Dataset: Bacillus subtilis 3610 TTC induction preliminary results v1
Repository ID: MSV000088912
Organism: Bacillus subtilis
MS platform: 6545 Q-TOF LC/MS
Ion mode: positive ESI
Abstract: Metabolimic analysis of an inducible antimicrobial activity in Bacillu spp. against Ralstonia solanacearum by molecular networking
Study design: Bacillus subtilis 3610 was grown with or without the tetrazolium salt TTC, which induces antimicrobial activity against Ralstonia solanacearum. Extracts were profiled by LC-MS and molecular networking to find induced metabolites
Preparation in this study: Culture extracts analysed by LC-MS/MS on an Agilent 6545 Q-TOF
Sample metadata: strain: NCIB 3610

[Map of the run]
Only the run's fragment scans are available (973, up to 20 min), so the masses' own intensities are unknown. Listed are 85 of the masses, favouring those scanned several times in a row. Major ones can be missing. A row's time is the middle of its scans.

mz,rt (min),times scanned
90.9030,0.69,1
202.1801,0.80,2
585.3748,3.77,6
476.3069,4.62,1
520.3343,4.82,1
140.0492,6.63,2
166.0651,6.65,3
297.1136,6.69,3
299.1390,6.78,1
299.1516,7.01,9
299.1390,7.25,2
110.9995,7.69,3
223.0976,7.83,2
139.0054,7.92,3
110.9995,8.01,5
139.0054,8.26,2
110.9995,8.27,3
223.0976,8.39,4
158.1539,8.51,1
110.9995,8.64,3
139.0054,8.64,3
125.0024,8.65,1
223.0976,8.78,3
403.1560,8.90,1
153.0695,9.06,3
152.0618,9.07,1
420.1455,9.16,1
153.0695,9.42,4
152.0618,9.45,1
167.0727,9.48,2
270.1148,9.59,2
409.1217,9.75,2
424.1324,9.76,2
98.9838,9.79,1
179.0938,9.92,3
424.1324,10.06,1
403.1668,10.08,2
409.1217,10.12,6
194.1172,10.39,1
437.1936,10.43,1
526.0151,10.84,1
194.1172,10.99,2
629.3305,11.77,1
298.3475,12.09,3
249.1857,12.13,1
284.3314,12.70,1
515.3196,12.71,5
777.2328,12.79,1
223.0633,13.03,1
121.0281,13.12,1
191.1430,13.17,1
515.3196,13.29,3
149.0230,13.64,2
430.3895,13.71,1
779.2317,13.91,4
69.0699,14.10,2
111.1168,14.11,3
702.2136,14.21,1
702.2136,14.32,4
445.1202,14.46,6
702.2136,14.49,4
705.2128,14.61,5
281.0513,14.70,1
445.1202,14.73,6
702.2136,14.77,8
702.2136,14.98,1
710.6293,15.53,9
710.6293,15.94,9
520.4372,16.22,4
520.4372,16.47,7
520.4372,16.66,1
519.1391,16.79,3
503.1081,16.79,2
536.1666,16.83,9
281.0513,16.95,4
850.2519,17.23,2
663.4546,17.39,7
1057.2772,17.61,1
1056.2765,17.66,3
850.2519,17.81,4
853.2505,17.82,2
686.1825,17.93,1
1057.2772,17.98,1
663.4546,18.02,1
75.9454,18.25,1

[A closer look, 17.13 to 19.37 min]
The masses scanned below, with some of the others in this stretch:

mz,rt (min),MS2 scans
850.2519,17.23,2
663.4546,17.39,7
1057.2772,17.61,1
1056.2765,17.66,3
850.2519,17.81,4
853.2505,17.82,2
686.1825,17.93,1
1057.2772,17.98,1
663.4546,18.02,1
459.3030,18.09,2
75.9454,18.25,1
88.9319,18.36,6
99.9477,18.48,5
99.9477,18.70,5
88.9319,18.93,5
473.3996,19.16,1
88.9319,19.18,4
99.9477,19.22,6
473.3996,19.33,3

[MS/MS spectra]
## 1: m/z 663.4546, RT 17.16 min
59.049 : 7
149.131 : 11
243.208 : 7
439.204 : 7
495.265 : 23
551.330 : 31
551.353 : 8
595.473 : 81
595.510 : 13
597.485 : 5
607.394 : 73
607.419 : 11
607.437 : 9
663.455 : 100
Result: C42H64O4P+; most likely C42H63O4P as [M+H]+. No structure assigned. Class: Organic phosphoric acids and derivatives.
Chance of each structure for C42H63O4P [M+H]+:
- Tris(2,4-di-tert-butylphenyl)phosphate, CC(C)(C)c1ccc(OP(=O)(Oc2ccc(C(C)(C)C)cc2C(C)(C)C)Oc2ccc(C(C)(C)C)cc2C(C)(C)C)c(C(C)(C)C)c1: 43%
- CC(C)(C)c1cc(OP(=O)(Oc2ccc(C(C)(C)C)cc2C(C)(C)C)Oc2ccc(C(C)(C)C)cc2C(C)(C)C)cc(C(C)(C)C)c1: 3%
- not listed: 54%
Assigned peaks:
- m/z 663.455 C42H64O4P+ (precursor)
- m/z 607.394 C38H56O4P+ (loss of C4H8)
- m/z 551.330 C34H48O4P+
- m/z 495.265 C30H40O4P+
- m/z 439.204 C26H32O4P+
- m/z 59.049 C3H7O+

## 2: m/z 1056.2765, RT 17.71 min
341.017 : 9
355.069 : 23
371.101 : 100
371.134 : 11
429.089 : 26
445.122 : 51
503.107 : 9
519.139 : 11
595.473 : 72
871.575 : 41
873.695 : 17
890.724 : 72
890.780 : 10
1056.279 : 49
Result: Reads as siloxane background ion. A better scan would help confirm this.

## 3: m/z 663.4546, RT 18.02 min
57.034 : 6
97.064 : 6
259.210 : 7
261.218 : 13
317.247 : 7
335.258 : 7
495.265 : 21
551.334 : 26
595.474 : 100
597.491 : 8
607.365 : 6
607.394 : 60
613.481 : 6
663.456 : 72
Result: C42H64O4P+; most likely C42H63O4P as [M+H]+. No structure assigned.

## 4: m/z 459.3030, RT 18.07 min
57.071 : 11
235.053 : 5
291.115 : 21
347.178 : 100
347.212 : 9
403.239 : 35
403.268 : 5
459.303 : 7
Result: Best ion formula, uncertain: C28H44O3P+.
Chance of each structure for C28H43O3P [M+H]+:
- bis(2,4-ditert-butylphenyl) hydrogen phosphite, CC(C)(C)c1ccc(OP(O)Oc2ccc(C(C)(C)C)cc2C(C)(C)C)c(C(C)(C)C)c1: 45%
- not listed: 55%
Assigned peaks:
- m/z 459.303 C28H44O3P+ (precursor)
- m/z 403.239 C24H36O3P+ (loss of C4H8)
- m/z 347.178 C20H28O3P+
- m/z 291.115 C16H20O3P+
- m/z 57.071 C4H9+

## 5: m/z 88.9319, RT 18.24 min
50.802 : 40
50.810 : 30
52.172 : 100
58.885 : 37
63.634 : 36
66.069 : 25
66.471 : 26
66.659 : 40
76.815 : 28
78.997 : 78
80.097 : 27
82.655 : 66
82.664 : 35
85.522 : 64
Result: Reads as inorganic or metal-containing ion. A better scan would help confirm this.

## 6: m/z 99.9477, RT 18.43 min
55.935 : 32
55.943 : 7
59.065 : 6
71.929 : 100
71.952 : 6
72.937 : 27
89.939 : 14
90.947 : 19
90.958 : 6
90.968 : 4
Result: Reads as inorganic or metal-containing ion.

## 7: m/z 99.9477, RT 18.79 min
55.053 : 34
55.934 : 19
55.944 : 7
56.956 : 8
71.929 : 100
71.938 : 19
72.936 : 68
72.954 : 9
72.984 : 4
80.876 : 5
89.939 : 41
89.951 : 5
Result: Reads as inorganic or metal-containing ion.

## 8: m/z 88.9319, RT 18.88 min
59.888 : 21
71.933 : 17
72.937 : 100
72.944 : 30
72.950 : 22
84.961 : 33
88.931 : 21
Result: Reads as inorganic or metal-containing ion.

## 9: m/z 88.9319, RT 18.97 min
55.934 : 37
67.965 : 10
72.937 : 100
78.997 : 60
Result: Reads as inorganic or metal-containing ion. A better scan would help confirm this.

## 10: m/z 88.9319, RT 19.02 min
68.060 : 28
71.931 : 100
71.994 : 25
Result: Reads as inorganic or metal-containing ion. A better scan would help confirm this.

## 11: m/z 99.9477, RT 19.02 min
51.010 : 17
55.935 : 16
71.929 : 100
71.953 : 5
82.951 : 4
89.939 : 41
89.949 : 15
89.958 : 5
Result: Reads as inorganic or metal-containing ion.

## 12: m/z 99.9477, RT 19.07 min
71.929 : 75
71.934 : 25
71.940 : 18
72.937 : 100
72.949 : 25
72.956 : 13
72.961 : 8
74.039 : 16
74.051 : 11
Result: Reads as inorganic or metal-containing ion. A better scan would help confirm this.

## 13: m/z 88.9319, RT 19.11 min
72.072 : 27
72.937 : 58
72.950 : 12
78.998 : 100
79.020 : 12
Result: Reads as inorganic or metal-containing ion. A better scan would help confirm this.

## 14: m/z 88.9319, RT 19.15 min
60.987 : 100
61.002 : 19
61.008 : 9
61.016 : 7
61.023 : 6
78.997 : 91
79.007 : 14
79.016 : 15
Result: Reads as inorganic or metal-containing ion. A better scan would help confirm this.

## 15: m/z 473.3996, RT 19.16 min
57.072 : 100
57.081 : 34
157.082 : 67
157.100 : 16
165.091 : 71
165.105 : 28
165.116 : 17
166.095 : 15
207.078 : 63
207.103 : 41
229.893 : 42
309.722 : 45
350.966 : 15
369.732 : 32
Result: Ion formula C31H53O3+; adduct and structure open. Much of the strong signal is not assigned to this ion.

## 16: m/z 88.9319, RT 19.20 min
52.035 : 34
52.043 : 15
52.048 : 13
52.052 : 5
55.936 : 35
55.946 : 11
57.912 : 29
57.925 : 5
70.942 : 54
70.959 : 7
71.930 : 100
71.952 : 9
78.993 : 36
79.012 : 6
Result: Reads as inorganic or metal-containing ion. A better scan would help confirm this.

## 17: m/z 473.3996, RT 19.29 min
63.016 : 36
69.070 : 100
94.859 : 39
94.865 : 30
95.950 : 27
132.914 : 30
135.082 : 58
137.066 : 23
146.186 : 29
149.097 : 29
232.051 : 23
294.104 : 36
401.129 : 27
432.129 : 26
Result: Tentatively alpha-TOCHOPHERYL ACETATE, CC(=O)Oc1c(C)c(C)c2c(c1C)CCC(C)(CCCC(C)CCCC(C)CCCC(C)C)O2 or a related isomer (C31H52O3, [M+H]+). Much of the strong signal is not assigned to this ion.

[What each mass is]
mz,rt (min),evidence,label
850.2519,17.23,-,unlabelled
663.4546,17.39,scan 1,probably C42H63O4P [M+H]+
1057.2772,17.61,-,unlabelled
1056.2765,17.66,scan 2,probably a siloxane background ion
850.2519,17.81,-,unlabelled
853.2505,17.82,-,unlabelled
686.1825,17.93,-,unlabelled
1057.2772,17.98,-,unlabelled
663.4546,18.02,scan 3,probably C42H63O4P [M+H]+
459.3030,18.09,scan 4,tentatively C28H44O3P+
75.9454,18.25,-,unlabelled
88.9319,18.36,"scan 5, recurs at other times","probably an inorganic or metal-containing ion (perhaps background, or a peak's tail)"
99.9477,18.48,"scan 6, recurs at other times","probably an inorganic or metal-containing ion (perhaps background, or a peak's tail)"
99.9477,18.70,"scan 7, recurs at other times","probably an inorganic or metal-containing ion (perhaps background, or a peak's tail)"
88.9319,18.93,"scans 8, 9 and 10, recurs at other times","probably an inorganic or metal-containing ion (perhaps background, or a peak's tail)"
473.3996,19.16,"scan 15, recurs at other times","probably C31H53O3+ (the spectrum may be mixed) (perhaps background, or a peak's tail)"
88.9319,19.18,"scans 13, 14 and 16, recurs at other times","probably an inorganic or metal-containing ion (perhaps background, or a peak's tail)"
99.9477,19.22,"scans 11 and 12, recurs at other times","probably an inorganic or metal-containing ion (perhaps background, or a peak's tail)"
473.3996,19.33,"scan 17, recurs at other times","tentatively alpha-TOCHOPHERYL ACETATE or an isomer, C31H52O3 [M+H]+ (the spectrum may be mixed) (perhaps background, or a peak's tail)"